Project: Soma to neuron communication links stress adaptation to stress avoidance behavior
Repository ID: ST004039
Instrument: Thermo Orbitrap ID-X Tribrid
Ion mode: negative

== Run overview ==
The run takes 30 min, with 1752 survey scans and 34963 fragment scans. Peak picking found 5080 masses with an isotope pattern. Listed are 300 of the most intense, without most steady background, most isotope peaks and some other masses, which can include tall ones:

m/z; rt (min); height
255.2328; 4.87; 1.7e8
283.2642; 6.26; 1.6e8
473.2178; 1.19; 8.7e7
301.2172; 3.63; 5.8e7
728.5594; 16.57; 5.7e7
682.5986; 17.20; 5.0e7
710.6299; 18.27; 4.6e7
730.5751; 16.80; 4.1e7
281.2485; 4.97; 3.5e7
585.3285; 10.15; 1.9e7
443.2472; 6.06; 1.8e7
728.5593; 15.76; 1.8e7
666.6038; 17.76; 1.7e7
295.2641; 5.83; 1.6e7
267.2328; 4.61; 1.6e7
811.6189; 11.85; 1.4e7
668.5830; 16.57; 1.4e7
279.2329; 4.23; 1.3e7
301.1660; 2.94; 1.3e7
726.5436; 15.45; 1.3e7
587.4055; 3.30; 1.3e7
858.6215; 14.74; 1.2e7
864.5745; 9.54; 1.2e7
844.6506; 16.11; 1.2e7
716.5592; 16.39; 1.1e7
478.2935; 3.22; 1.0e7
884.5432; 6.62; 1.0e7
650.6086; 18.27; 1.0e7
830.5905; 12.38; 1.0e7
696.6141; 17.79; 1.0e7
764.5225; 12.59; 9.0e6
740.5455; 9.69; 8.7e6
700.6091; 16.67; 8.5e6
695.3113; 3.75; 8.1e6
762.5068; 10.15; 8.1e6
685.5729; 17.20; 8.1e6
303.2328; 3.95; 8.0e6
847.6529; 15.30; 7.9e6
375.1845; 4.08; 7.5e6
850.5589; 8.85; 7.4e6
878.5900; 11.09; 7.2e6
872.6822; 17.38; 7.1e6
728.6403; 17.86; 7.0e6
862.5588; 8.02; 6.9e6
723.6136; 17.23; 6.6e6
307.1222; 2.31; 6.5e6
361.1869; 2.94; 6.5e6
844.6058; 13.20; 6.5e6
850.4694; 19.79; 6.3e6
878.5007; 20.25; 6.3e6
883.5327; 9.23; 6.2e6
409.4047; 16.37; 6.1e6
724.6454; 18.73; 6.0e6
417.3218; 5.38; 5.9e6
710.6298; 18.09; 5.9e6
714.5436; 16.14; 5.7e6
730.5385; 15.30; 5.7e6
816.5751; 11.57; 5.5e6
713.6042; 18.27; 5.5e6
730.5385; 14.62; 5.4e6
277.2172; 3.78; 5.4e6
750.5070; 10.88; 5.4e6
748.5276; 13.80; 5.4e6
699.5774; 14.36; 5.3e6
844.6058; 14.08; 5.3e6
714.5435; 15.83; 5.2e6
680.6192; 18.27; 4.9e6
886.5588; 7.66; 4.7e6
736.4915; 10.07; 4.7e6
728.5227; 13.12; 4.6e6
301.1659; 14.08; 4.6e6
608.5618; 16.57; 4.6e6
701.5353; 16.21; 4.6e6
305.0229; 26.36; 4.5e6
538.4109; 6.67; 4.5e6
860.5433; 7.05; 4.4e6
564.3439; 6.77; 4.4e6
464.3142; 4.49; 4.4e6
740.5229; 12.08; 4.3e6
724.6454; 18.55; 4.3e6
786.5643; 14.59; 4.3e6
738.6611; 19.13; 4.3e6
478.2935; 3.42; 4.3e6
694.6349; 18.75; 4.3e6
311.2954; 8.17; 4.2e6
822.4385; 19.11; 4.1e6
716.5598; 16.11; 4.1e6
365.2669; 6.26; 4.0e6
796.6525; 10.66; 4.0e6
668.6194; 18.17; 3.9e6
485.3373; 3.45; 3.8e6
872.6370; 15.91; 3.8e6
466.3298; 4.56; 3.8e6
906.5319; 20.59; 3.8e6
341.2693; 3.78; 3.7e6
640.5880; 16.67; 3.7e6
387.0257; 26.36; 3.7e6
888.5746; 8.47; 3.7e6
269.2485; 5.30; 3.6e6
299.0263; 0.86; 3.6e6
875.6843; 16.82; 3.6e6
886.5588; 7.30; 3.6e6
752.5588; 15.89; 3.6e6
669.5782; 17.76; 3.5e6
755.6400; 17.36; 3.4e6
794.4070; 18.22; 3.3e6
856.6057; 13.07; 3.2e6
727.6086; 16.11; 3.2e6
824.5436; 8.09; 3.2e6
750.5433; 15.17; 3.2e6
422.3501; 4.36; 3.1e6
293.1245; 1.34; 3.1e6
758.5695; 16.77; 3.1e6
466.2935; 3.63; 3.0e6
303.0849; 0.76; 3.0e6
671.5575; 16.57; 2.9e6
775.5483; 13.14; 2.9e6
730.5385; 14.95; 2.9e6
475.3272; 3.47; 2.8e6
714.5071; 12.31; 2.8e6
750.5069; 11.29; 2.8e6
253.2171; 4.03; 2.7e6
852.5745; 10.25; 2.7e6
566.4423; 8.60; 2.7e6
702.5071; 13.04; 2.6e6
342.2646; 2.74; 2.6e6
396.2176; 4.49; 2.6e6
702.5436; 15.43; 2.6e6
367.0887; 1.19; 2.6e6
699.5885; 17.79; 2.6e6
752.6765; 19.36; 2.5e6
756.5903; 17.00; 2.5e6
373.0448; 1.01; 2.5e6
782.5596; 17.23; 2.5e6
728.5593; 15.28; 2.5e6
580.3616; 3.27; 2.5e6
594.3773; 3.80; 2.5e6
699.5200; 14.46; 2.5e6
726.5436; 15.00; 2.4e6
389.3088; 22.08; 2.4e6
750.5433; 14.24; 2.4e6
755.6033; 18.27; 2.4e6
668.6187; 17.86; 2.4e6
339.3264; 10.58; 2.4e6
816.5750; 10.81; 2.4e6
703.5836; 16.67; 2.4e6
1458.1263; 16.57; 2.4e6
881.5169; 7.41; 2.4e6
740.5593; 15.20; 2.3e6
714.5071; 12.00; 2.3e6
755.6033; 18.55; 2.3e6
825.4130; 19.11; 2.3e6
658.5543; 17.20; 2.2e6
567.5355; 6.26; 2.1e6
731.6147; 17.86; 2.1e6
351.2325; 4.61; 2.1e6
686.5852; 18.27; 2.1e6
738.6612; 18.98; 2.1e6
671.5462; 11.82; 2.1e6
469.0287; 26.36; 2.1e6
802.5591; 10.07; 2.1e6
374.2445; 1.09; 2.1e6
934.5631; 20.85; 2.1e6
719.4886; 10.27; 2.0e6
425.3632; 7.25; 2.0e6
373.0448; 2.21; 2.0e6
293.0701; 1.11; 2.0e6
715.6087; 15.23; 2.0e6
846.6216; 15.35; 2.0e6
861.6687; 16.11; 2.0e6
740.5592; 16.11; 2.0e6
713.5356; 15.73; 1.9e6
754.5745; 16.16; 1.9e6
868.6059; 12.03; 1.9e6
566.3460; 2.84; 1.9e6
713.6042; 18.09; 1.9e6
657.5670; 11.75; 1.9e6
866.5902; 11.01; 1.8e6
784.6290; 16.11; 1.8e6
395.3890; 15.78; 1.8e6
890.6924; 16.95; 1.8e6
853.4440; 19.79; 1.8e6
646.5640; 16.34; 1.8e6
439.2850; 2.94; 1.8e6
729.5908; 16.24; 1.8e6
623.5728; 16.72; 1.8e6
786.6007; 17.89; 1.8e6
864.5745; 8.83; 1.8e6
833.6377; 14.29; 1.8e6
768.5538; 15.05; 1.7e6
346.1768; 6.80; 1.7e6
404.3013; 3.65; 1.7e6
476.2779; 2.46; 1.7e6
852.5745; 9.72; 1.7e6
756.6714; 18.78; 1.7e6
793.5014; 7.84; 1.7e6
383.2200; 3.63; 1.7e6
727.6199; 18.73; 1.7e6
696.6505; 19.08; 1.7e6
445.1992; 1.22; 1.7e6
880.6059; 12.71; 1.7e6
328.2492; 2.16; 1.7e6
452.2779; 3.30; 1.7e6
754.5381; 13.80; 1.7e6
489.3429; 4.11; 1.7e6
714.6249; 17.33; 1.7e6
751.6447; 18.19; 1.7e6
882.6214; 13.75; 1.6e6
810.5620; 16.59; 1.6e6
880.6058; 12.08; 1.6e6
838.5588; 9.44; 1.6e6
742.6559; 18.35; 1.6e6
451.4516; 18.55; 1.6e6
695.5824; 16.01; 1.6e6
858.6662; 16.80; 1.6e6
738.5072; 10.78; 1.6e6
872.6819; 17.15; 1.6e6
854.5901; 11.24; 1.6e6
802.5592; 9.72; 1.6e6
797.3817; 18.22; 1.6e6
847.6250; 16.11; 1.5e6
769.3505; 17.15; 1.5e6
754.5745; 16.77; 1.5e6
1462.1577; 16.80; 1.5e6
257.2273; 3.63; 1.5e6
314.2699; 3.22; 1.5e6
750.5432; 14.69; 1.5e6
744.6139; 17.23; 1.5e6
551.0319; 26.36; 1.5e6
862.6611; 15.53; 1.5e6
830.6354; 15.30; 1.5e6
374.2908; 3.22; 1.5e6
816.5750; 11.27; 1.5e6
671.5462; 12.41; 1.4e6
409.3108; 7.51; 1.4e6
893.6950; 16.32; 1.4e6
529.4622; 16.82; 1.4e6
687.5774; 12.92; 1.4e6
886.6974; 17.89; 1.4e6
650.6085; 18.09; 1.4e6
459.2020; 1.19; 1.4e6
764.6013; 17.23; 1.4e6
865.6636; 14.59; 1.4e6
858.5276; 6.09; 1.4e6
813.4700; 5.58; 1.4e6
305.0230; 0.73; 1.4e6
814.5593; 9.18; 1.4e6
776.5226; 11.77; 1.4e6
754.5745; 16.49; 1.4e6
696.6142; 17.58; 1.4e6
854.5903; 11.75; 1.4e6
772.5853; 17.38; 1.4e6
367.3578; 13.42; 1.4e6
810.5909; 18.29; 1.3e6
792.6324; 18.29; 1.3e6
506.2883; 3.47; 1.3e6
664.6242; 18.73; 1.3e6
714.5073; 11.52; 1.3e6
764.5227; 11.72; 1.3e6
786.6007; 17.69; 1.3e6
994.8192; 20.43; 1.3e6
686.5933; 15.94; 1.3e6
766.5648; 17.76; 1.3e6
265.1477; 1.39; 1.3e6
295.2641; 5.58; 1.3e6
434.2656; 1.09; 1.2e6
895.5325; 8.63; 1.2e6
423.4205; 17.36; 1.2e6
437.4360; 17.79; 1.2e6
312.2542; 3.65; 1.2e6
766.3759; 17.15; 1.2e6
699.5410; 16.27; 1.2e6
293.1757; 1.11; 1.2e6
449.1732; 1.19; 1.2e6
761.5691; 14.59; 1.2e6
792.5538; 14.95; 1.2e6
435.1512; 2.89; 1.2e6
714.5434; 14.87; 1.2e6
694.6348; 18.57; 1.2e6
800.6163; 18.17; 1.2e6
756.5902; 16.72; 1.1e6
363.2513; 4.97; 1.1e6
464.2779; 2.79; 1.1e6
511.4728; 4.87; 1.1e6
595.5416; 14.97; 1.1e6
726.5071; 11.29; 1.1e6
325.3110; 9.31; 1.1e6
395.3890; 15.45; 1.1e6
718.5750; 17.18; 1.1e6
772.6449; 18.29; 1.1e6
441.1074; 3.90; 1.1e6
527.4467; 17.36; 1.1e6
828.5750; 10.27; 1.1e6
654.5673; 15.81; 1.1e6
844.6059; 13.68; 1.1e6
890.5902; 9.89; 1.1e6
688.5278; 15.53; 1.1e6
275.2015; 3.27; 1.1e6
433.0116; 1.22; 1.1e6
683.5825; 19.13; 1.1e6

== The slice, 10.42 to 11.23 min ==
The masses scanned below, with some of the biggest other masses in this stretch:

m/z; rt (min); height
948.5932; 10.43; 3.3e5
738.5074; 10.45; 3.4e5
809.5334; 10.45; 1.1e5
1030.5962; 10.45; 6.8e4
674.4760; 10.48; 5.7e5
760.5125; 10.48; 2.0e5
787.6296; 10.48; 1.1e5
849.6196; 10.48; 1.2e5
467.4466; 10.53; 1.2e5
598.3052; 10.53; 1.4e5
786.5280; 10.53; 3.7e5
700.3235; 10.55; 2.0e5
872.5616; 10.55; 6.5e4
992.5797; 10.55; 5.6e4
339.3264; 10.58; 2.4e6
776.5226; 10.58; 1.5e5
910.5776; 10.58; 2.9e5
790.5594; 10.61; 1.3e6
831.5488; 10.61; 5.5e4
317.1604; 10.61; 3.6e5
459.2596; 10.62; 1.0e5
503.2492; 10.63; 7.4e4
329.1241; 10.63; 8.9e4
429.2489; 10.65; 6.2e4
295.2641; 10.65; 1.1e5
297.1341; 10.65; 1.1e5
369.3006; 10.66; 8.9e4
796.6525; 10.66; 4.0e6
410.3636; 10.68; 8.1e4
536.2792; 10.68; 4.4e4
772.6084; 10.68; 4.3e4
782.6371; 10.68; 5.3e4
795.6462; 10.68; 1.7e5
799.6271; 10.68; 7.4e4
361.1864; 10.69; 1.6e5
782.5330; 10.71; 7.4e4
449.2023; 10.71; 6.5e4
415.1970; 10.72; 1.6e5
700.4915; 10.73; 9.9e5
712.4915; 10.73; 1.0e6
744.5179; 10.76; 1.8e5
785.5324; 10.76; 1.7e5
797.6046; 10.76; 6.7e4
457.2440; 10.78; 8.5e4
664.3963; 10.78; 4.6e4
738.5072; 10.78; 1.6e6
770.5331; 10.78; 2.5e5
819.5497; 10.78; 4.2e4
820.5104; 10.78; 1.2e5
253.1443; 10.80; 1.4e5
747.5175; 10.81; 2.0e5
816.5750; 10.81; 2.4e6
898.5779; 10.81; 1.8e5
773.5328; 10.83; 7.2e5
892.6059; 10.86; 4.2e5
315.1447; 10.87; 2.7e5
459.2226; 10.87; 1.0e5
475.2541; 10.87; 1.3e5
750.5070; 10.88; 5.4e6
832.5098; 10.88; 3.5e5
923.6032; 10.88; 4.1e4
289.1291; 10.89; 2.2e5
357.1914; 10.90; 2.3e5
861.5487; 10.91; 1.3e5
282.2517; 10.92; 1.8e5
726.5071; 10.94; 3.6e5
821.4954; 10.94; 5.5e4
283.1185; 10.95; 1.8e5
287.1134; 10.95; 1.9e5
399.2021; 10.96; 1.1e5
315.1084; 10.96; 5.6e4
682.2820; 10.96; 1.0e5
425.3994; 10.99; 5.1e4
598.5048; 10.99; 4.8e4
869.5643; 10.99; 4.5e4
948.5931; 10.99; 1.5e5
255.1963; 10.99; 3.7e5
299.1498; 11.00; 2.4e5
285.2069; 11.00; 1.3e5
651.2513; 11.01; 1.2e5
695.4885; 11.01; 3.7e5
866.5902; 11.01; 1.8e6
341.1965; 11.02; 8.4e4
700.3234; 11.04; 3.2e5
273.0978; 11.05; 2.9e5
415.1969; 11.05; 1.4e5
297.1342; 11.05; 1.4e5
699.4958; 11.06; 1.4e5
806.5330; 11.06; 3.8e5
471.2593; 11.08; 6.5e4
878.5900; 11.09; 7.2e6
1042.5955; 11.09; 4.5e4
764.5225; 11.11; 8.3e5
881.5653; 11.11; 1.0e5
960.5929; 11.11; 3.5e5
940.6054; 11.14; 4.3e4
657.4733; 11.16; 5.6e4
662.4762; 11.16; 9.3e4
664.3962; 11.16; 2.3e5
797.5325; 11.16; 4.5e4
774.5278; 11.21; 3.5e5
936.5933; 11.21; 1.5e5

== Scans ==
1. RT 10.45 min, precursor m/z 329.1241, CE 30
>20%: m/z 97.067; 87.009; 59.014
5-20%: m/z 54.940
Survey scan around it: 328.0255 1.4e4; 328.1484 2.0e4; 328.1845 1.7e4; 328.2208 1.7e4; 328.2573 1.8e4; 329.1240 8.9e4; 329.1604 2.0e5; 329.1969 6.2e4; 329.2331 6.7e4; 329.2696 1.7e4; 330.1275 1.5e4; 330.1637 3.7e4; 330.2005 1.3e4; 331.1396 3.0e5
Best ion formula, uncertain: C15H21O8-. Estimated probability 0.90. The spectrum may be mixed.
Fragment ions: 59.014 = C2H3O2-; 87.009 = C3H3O3-; 97.067 = C6H9O-

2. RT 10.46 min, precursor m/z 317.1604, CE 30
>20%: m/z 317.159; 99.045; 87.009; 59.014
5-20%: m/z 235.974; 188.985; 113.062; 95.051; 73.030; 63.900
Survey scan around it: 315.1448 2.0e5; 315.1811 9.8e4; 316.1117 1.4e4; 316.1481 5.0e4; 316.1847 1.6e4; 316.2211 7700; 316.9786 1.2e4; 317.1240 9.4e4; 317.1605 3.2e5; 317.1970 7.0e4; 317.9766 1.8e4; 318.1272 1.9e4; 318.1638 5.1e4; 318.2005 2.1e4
Best ion formula, uncertain: C15H25O7-. Estimated probability 0.84.
Fragment ions: 59.014 = C2H3O2-; 73.030 = C3H5O2-; 87.009 = C3H3O3-; 95.051 = C6H7O-; 99.045 = C5H7O2-; 113.062 = C6H9O2-; 317.159 = precursor

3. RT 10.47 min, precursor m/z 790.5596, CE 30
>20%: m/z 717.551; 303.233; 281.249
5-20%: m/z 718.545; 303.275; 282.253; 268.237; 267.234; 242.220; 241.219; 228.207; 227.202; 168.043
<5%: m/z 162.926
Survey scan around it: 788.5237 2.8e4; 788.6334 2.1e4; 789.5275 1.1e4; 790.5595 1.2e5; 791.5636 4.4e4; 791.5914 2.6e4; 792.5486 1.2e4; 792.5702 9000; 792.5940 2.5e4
Probably PC 33:1, C41H80NO8P, as [M+HCOO]-. Estimated probability 0.82.
Fragment ions: 168.043 = C4H11NO4P-; 227.202 = C14H27O2-; 281.249 = C18H33O2-; 303.233 = C20H31O2-

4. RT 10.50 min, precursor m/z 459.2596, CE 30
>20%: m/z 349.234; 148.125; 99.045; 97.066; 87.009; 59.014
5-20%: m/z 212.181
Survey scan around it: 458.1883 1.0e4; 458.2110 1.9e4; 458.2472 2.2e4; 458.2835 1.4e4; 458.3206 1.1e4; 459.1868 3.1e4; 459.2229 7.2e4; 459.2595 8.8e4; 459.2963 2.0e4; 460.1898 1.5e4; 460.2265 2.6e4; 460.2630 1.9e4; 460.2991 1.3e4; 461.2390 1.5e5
Best ion formula, uncertain: C23H39O9-. A better scan would help confirm this. Estimated probability 0.88. The spectrum may be mixed.
Fragment ions: 59.014 = C2H3O2-; 87.009 = C3H3O3-; 97.066 = C6H9O-; 99.045 = C5H7O2-

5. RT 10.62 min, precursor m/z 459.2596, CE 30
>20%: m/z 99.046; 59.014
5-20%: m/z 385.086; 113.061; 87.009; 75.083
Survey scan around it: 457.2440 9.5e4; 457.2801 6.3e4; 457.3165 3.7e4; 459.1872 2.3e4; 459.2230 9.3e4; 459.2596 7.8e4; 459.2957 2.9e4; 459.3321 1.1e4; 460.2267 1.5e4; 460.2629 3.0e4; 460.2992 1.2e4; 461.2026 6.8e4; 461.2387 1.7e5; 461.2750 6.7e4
Best ion formula, uncertain: C23H39O9-. Estimated probability 0.58. The spectrum may be mixed.
Fragment ions: 59.014 = C2H3O2-; 87.009 = C3H3O3-; 99.046 = C5H7O2-; 113.061 = C6H9O2-

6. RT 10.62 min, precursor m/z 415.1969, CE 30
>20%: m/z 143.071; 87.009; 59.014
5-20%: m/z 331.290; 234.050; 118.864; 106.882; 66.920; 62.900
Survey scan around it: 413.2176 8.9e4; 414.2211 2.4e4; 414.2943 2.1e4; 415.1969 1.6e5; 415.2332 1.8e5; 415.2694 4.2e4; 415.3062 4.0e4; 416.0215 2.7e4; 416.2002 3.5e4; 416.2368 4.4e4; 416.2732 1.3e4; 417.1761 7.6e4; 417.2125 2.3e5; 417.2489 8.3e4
Composition C20H31O9-; not identified further. A better scan would help confirm this. Estimated probability 0.92. The spectrum may be mixed.
Fragment ions: 59.014 = C2H3O2-; 87.009 = C3H3O3-; 143.071 = C7H11O3-

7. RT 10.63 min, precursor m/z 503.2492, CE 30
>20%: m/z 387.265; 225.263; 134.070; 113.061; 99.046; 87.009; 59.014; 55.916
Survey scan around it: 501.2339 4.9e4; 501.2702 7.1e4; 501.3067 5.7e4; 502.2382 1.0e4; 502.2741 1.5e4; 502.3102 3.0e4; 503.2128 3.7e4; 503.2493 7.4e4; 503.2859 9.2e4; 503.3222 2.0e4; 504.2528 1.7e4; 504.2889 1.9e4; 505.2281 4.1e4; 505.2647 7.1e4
Best ion formula, uncertain: C24H39O11-. Estimated probability 0.61. The spectrum may be mixed.
Fragment ions: 59.014 = C2H3O2-; 87.009 = C3H3O3-; 99.046 = C5H7O2-; 113.061 = C6H9O2-

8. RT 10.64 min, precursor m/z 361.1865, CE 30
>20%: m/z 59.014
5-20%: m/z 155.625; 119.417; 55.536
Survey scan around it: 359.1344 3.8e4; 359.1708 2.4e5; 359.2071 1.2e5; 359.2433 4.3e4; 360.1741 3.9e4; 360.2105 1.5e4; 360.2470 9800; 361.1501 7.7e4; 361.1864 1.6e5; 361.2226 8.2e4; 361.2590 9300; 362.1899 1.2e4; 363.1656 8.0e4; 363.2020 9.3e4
Composition C17H29O8-; not identified further. A better scan would help confirm this. Estimated probability 0.96. The spectrum may be mixed.
Fragment ions: 59.014 = C2H3O2-

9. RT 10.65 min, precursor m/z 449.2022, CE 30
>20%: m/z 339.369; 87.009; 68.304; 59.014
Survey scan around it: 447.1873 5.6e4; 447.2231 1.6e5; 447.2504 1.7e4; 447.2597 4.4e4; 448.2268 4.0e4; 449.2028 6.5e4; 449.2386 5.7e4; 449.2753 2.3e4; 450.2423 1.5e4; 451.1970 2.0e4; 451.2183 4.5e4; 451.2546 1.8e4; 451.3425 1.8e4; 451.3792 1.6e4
Best ion formula, uncertain: C20H33O11-. Estimated probability 0.90. The spectrum may be mixed.
Fragment ions: 59.014 = C2H3O2-; 87.009 = C3H3O3-

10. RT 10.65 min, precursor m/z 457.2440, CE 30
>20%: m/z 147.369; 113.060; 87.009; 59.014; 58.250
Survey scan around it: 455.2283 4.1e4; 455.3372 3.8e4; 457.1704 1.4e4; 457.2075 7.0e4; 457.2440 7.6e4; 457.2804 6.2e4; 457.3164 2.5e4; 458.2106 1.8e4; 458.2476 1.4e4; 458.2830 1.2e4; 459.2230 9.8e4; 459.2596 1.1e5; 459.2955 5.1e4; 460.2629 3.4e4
Best ion formula, uncertain: C23H37O9-. Estimated probability 0.66. The spectrum may be mixed.
Fragment ions: 59.014 = C2H3O2-; 87.009 = C3H3O3-; 113.060 = C6H9O2-

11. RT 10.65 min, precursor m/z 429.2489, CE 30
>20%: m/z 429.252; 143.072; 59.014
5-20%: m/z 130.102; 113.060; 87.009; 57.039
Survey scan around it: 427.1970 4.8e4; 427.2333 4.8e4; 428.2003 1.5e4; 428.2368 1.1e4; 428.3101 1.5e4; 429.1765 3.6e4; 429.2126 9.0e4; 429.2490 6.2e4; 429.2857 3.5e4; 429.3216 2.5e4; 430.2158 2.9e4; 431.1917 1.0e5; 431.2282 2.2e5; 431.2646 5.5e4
Best ion formula, uncertain: C22H37O8-. Estimated probability 0.53. The spectrum may be mixed.
Fragment ions: 59.014 = C2H3O2-; 87.009 = C3H3O3-; 113.060 = C6H9O2-; 143.072 = C7H11O3-; 429.252 = precursor

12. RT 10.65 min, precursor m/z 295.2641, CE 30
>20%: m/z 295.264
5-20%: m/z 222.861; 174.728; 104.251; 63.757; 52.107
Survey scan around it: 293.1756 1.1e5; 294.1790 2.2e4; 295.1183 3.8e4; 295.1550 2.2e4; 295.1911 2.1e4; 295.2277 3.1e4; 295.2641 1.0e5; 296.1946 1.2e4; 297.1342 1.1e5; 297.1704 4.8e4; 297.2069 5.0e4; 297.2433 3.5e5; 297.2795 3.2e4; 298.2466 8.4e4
Best ion formula, uncertain: C19H35O2-. A better scan would help confirm this. The spectrum may be mixed.

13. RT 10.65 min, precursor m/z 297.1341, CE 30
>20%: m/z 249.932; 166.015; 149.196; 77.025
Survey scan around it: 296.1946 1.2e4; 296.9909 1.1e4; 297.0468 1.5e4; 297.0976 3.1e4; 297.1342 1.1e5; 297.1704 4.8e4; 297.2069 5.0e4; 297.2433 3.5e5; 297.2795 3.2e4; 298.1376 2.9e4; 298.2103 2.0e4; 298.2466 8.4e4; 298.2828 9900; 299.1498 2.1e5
Best ion formula, uncertain: C15H21O6-. A better scan would help confirm this. The spectrum may be mixed.

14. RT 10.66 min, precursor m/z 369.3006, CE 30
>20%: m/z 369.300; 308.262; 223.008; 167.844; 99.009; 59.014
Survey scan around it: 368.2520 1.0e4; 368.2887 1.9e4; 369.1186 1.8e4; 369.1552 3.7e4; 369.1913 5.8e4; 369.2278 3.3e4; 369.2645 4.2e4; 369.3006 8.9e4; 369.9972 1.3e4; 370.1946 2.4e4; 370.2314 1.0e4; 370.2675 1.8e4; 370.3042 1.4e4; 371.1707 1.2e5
Composition C22H41O4-; not identified further. The spectrum may be mixed.

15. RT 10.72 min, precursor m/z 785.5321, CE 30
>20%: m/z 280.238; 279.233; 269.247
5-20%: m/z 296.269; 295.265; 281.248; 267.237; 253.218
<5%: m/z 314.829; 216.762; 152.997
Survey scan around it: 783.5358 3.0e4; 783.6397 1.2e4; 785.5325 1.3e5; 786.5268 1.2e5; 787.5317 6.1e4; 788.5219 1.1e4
phosphatidylglycerol (or its isomer BMP); PG 18:2_19:1; C43H79O10P; [M-H]-. Chain lengths come from the fragments; sn-positions and double-bond positions are open.
Fragment ions: 279.233 = C18H31O2-; 281.248 = C18H33O2-; 295.265 = C19H35O2-

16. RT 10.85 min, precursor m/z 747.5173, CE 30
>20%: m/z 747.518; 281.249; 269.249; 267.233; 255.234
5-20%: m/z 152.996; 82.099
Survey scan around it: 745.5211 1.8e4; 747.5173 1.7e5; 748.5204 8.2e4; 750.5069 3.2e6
Level 3: PG 34:1 | C40H77O10P | [M-H]-. Sum composition; the individual chains are not resolved.
Fragment ions: 152.996 = C3H6O5P-; 255.234 = C16H31O2-; 267.233 = C17H31O2-; 269.249 = C17H33O2-; 281.249 = C18H33O2-; 747.518 = precursor

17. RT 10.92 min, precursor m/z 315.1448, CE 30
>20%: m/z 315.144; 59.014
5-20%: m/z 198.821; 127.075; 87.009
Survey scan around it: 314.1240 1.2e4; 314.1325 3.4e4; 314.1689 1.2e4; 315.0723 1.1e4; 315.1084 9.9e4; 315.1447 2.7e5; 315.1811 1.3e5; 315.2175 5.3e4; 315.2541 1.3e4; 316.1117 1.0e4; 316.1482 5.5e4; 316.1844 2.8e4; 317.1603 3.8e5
Composition C15H23O7-; not identified further. A better scan would help confirm this. Estimated probability 0.93. The spectrum may be mixed.
Fragment ions: 59.014 = C2H3O2-; 87.009 = C3H3O3-; 315.144 = precursor

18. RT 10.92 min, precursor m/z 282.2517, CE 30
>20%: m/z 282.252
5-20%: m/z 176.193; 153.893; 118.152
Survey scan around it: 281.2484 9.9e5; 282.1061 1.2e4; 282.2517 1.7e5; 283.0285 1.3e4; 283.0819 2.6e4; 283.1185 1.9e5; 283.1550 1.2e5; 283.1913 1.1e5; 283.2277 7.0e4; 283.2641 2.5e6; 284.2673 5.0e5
Best ion formula, uncertain: C18H33O2-. What was isolated is the M+1 isotope of that ion.

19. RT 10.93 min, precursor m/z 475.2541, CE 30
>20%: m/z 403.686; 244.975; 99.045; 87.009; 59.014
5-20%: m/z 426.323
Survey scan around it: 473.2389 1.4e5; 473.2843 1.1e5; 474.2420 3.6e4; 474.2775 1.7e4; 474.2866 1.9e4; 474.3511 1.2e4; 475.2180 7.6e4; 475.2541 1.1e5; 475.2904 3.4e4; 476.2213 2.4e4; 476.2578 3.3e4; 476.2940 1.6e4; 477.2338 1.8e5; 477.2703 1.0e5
Best ion formula, uncertain: C23H39O10-. A better scan would help confirm this. Estimated probability 0.88.
Fragment ions: 59.014 = C2H3O2-; 87.009 = C3H3O3-; 99.045 = C5H7O2-

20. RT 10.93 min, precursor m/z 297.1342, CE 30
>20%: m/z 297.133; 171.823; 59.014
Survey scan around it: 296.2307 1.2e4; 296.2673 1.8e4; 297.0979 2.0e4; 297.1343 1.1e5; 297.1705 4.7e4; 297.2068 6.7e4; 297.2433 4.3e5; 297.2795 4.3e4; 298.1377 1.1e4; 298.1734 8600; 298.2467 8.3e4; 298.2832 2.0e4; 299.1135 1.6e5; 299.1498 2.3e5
Best ion formula, uncertain: C15H21O6-. A better scan would help confirm this. Estimated probability 0.83. The spectrum may be mixed.
Fragment ions: 59.014 = C2H3O2-; 297.133 = precursor

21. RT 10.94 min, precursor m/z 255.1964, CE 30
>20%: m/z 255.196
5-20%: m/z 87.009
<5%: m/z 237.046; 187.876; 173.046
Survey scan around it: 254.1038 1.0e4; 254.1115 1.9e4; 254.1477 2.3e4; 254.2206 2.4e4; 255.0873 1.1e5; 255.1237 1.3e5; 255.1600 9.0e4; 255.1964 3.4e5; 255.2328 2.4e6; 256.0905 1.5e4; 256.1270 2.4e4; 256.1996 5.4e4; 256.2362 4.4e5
Best ion formula, uncertain: C15H27O3-. The spectrum may be mixed.

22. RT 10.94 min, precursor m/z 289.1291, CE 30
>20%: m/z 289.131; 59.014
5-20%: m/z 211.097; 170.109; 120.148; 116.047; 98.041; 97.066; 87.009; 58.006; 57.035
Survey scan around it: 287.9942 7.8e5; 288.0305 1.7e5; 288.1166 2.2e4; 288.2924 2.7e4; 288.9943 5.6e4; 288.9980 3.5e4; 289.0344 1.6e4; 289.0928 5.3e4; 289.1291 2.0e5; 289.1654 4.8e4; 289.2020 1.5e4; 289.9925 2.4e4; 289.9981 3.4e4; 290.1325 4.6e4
Best ion formula, uncertain: C13H21O7-. Estimated probability 0.77. The spectrum may be mixed.
Fragment ions: 57.035 = C3H5O-; 59.014 = C2H3O2-; 87.009 = C3H3O3-; 97.066 = C6H9O- (loss of C7H12O6); 211.097 = C11H15O4- (loss of C2H6O3); 289.131 = precursor

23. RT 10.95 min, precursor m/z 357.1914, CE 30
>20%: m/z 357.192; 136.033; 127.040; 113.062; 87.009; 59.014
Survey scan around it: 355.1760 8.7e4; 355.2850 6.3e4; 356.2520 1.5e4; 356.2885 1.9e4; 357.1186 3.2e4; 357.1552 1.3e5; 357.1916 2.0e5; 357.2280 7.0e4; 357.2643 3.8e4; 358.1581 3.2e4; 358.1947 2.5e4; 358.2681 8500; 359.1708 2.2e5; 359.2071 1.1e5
Best ion formula, uncertain: C18H29O7-. Estimated probability 0.84. The spectrum may be mixed.
Fragment ions: 59.014 = C2H3O2-; 87.009 = C3H3O3-; 113.062 = C6H9O2-; 127.040 = C6H7O3-; 357.192 = precursor

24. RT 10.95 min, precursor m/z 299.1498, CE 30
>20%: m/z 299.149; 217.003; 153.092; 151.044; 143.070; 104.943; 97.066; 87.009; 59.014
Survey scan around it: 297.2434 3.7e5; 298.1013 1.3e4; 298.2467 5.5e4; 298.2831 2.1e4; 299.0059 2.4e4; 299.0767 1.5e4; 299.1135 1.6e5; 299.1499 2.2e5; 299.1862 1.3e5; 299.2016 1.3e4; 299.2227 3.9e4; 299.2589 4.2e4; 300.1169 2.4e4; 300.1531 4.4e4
Best ion formula, uncertain: C15H23O6-. A better scan would help confirm this. Estimated probability 0.86. The spectrum may be mixed.
Fragment ions: 59.014 = C2H3O2-; 87.009 = C3H3O3-; 97.066 = C6H9O-; 153.092 = C9H13O2- (loss of C6H10O4); 299.149 = precursor

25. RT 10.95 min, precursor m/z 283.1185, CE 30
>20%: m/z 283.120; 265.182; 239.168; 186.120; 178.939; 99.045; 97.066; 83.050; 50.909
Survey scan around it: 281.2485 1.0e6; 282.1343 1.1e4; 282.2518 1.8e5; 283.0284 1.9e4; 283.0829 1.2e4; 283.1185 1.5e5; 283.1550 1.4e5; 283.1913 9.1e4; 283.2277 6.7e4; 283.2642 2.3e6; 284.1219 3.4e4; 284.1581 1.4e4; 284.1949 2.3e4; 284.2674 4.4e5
Composition C14H19O6-; not identified further. A better scan would help confirm this. The spectrum may be mixed.

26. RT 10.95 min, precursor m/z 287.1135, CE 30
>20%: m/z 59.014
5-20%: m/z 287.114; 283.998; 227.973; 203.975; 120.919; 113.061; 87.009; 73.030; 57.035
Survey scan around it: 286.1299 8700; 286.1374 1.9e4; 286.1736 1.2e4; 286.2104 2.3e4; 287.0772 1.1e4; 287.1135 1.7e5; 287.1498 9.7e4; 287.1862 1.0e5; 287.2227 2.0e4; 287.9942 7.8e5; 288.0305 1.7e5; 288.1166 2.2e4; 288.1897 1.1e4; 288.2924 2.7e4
Best ion formula, uncertain: C13H19O7-. Estimated probability 0.56. The spectrum may be mixed.
Fragment ions: 57.035 = C3H5O-; 59.014 = C2H3O2-; 73.030 = C3H5O2-; 87.009 = C3H3O3-; 113.061 = C6H9O2- (loss of C7H10O5); 287.114 = precursor

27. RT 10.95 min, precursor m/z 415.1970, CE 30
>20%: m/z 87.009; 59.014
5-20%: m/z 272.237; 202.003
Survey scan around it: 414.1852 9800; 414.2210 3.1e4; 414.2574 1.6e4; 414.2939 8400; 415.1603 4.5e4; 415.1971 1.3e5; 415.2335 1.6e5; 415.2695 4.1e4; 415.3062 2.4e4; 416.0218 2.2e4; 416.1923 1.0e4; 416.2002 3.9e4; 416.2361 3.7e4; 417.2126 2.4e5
Best ion formula, uncertain: C20H31O9-. Estimated probability 0.64. The spectrum may be mixed.
Fragment ions: 59.014 = C2H3O2-; 87.009 = C3H3O3-

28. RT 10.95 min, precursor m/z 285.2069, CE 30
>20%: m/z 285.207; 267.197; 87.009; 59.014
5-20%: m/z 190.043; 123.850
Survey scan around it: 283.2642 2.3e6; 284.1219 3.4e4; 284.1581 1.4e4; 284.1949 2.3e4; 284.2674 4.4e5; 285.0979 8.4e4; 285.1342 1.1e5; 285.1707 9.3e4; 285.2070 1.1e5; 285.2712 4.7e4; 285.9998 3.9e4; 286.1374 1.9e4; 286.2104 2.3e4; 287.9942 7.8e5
Likely formula C16H30O4 ([M-H]-, ion C16H29O4-). Estimated probability 0.73. The spectrum may be mixed.
Fragment ions: 59.014 = C2H3O2-; 87.009 = C3H3O3- (loss of C13H26O); 267.197 = C16H27O3- (loss of H2O); 285.207 = precursor

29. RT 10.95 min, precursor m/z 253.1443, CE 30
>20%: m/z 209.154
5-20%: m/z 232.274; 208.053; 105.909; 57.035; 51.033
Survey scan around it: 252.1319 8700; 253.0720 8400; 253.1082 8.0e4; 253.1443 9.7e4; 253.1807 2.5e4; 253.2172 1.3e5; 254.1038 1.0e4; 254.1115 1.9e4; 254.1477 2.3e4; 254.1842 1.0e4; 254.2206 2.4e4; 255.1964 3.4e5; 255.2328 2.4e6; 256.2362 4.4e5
Tentatively C=C1C(=O)OC(CCCCCCCC)C1C(=O)O (C14H22O4, [M-H]-). Estimated probability 0.56. The spectrum may be mixed.
Candidates for C14H22O4 [M-H]-, with the chance of each: C=C1C(=O)OC(CCCCCCCC)C1C(=O)O 0.56; 4-methyl-2-octyl-5-oxo-2H-furan-3-carboxylic acid, CCCCCCCCC1OC(=O)C(C)=C1C(=O)O 0.08; other 0.36
Fragment ions: 57.035 = C3H5O- (loss of C11H16O3); 209.154 = C13H21O2- (loss of CO2)

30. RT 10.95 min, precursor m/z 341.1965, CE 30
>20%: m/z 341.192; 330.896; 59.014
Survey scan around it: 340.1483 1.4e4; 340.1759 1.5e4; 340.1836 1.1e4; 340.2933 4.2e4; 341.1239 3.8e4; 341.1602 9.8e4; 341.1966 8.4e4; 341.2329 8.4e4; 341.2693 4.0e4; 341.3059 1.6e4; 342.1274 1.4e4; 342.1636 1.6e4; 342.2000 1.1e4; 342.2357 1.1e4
Composition C18H29O6-; not identified further. A better scan would help confirm this. Estimated probability 0.97. The spectrum may be mixed.
Fragment ions: 59.014 = C2H3O2-

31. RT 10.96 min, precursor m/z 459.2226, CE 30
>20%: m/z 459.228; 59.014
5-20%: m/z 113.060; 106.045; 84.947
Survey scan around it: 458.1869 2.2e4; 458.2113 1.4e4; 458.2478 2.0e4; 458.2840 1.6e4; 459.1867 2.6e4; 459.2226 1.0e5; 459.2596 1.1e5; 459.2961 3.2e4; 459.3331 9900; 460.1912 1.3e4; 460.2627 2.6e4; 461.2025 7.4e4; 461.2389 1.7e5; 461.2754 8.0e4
Best ion formula, uncertain: C22H35O10-. A better scan would help confirm this. Estimated probability 0.71. The spectrum may be mixed.
Fragment ions: 59.014 = C2H3O2-; 113.060 = C6H9O2-; 459.228 = precursor

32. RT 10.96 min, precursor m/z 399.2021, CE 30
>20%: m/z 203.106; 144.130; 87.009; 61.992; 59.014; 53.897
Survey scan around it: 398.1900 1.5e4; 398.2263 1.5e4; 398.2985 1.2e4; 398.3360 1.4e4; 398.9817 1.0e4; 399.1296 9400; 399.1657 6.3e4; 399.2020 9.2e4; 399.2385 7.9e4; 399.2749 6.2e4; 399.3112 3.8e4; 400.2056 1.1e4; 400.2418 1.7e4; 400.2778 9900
Composition C20H31O8-; not identified further. A better scan would help confirm this. Estimated probability 0.95. The spectrum may be mixed.
Fragment ions: 59.014 = C2H3O2-; 87.009 = C3H3O3-

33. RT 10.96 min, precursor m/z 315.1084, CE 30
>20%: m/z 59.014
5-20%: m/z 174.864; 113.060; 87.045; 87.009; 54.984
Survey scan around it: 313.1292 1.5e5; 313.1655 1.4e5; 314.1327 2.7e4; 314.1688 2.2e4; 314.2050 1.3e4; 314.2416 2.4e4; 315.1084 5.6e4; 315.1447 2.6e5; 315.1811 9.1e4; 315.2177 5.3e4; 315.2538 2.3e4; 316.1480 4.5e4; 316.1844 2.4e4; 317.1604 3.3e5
Best ion formula, uncertain: C14H19O8-. Another ion of the same compound would help confirm this. Estimated probability 0.87. The spectrum may be mixed.
Fragment ions: 59.014 = C2H3O2-; 87.009 = C3H3O3-; 87.045 = C4H7O2-; 113.060 = C6H9O2-

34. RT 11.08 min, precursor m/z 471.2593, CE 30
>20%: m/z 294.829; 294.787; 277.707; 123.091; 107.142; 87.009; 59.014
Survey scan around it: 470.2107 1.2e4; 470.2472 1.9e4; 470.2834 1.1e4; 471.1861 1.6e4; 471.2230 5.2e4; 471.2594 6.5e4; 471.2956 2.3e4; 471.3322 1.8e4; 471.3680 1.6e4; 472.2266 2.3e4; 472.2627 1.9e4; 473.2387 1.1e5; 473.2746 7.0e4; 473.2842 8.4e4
Best ion formula, uncertain: C24H39O9-. Another ion of the same compound would help confirm this. Estimated probability 0.63. The spectrum may be mixed.
Fragment ions: 59.014 = C2H3O2-; 87.009 = C3H3O3-

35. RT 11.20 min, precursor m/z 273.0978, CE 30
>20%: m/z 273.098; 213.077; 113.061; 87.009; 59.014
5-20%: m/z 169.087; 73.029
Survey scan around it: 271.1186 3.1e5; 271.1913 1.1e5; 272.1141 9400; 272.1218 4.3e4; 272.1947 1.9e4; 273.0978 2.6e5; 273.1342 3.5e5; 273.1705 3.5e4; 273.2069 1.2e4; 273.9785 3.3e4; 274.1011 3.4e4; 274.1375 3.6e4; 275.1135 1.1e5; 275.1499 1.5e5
Composition C12H17O7-; not identified further. Estimated probability 0.99.
Fragment ions: 59.014 = C2H3O2-; 73.029 = C3H5O2-; 87.009 = C3H3O3- (loss of C9H14O4); 113.061 = C6H9O2- (loss of C6H8O5); 169.087 = C9H13O3- (loss of C3H4O4); 213.077 = C10H13O5- (loss of C2H4O2); 273.098 = precursor

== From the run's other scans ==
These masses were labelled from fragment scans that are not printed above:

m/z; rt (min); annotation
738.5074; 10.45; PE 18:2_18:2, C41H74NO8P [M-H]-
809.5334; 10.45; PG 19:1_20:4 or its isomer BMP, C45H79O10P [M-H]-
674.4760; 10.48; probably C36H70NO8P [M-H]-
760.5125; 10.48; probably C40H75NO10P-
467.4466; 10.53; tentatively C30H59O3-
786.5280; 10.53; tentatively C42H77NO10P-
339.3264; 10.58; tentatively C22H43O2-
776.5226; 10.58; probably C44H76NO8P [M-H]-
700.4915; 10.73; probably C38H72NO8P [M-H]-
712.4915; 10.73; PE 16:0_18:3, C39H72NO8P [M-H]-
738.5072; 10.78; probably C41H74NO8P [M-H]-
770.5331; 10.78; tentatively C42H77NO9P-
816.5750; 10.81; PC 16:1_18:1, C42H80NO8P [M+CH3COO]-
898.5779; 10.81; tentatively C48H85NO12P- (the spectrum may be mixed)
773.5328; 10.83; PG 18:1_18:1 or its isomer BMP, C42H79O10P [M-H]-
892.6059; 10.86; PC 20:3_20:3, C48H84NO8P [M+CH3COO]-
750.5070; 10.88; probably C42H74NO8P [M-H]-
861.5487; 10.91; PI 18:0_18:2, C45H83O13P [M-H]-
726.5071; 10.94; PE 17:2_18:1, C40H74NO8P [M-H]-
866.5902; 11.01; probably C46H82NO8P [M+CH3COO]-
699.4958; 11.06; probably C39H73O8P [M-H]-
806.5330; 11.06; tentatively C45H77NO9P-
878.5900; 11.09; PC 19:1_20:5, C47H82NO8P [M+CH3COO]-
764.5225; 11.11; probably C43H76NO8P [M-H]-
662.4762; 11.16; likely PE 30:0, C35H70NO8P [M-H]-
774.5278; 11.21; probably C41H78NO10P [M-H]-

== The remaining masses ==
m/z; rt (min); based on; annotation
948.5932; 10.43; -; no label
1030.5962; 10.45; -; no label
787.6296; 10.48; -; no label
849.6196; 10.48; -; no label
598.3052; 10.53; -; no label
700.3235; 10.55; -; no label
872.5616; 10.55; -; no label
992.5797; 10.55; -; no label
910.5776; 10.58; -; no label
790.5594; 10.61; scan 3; likely PC 33:1, C41H80NO8P [M+HCOO]-
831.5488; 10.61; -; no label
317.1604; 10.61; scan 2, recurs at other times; tentatively C15H25O7- (perhaps background, or a peak's tail)
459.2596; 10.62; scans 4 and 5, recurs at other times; tentatively C23H39O9- (the spectrum may be mixed) (perhaps background, or a peak's tail)
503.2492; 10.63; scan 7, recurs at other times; tentatively C24H39O11- (the spectrum may be mixed) (perhaps background, or a peak's tail)
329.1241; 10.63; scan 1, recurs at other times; tentatively C15H21O8- (the spectrum may be mixed) (perhaps background, or a peak's tail)
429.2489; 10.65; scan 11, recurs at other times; tentatively C22H37O8- (the spectrum may be mixed) (perhaps background, or a peak's tail)
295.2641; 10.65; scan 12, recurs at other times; tentatively C19H35O2- (the spectrum may be mixed) (perhaps background, or a peak's tail)
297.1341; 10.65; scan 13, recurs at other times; tentatively C15H21O6- (the spectrum may be mixed) (perhaps background, or a peak's tail)
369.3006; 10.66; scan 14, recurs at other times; probably C22H41O4- (the spectrum may be mixed) (perhaps background, or a peak's tail)
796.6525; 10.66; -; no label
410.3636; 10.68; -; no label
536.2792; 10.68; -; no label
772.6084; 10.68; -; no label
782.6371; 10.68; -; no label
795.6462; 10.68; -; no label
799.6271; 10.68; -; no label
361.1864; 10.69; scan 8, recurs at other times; probably C17H29O8- (the spectrum may be mixed) (perhaps background, or a peak's tail)
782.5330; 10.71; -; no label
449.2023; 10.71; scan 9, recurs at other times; tentatively C20H33O11- (the spectrum may be mixed) (perhaps background, or a peak's tail)
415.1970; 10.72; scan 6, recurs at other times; probably C20H31O9- (the spectrum may be mixed) (perhaps background, or a peak's tail)
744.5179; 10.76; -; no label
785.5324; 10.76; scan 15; PG 18:2_19:1 or its isomer BMP, C43H79O10P [M-H]-
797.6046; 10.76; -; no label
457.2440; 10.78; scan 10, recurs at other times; tentatively C23H37O9- (the spectrum may be mixed) (perhaps background, or a peak's tail)
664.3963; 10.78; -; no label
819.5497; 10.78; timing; probably [M+NO3]- of the molecule that gives 816.5750 (PC 16:1_18:1)
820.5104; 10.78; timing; probably [M-H+CH3COONa]- of the molecule that gives 738.5072 (C41H74NO8P)
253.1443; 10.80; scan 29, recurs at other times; tentatively C=C1C(=O)OC(CCCCCCCC)C1C(=O)O, C14H22O4 [M-H]- (the spectrum may be mixed) (perhaps background, or a peak's tail)
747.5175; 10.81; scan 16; PG 34:1 or its isomer BMP, C40H77O10P [M-H]-
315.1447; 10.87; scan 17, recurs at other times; probably C15H23O7- (the spectrum may be mixed) (perhaps background, or a peak's tail)
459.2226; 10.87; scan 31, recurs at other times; tentatively C22H35O10- (the spectrum may be mixed) (perhaps background, or a peak's tail)
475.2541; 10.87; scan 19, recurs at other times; tentatively C23H39O10- (perhaps background, or a peak's tail)
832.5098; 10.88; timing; probably [M-H+CH3COONa]- of the molecule that gives 750.5070 (C42H74NO8P)
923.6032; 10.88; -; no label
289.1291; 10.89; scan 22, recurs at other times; tentatively C13H21O7- (the spectrum may be mixed) (perhaps background, or a peak's tail)
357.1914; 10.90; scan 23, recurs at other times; tentatively C18H29O7- (the spectrum may be mixed) (perhaps background, or a peak's tail)
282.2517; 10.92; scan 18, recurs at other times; perhaps an isotope peak of C18H33O2- (perhaps background, or a peak's tail)
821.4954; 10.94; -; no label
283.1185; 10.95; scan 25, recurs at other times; probably C14H19O6- (the spectrum may be mixed) (perhaps background, or a peak's tail)
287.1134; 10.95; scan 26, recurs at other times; tentatively C13H19O7- (the spectrum may be mixed) (perhaps background, or a peak's tail)
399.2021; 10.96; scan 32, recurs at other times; probably C20H31O8- (the spectrum may be mixed) (perhaps background, or a peak's tail)
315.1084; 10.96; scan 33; tentatively C14H19O8- (the spectrum may be mixed)
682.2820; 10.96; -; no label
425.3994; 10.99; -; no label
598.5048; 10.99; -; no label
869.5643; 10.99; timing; probably [M+NO3]- of the molecule that gives 866.5902 (C46H82NO8P)
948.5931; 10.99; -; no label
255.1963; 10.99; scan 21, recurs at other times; tentatively C15H27O3- (the spectrum may be mixed) (perhaps background, or a peak's tail)
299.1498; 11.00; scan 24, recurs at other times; tentatively C15H23O6- (the spectrum may be mixed) (perhaps background, or a peak's tail)
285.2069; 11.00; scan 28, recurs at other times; probably C16H30O4 [M-H]- (the spectrum may be mixed) (perhaps background, or a peak's tail)
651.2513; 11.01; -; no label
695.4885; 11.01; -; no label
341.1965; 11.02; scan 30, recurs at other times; probably C18H29O6- (the spectrum may be mixed) (perhaps background, or a peak's tail)
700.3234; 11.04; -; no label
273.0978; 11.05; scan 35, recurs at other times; C12H17O7- (perhaps background, or a peak's tail)
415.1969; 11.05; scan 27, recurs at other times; tentatively C20H31O9- (the spectrum may be mixed) (perhaps background, or a peak's tail)
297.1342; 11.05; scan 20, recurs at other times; tentatively C15H21O6- (the spectrum may be mixed) (perhaps background, or a peak's tail)
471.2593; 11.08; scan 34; tentatively C24H39O9- (the spectrum may be mixed)
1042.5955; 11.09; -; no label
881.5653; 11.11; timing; probably [M+NO3]- of the molecule that gives 878.5900 (PC 19:1_20:5)
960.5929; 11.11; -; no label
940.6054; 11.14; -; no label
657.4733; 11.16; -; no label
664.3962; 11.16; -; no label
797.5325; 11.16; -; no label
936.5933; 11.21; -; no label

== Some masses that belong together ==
- At 10.78 min, 2 masses probably come from one molecule, C41H74NO8P: 738.5072 [M-H]- and 820.5104 [M-H+CH3COONa]-.
- At 10.81 min, 2 masses probably come from one molecule, PC 16:1_18:1 (C42H80NO8P): 816.5750 [M+CH3COO]- and 819.5497 [M+NO3]-.
- At 10.88 min, 2 masses probably come from one molecule, C42H74NO8P: 750.5070 [M-H]- and 832.5098 [M-H+CH3COONa]-.
- At 11.01 min, 2 masses probably come from one molecule, C46H82NO8P: 866.5902 [M+CH3COO]- and 869.5643 [M+NO3]-.
- At 11.09 min, 2 masses probably come from one molecule, PC 19:1_20:5 (C47H82NO8P): 878.5900 [M+CH3COO]- and 881.5653 [M+NO3]-.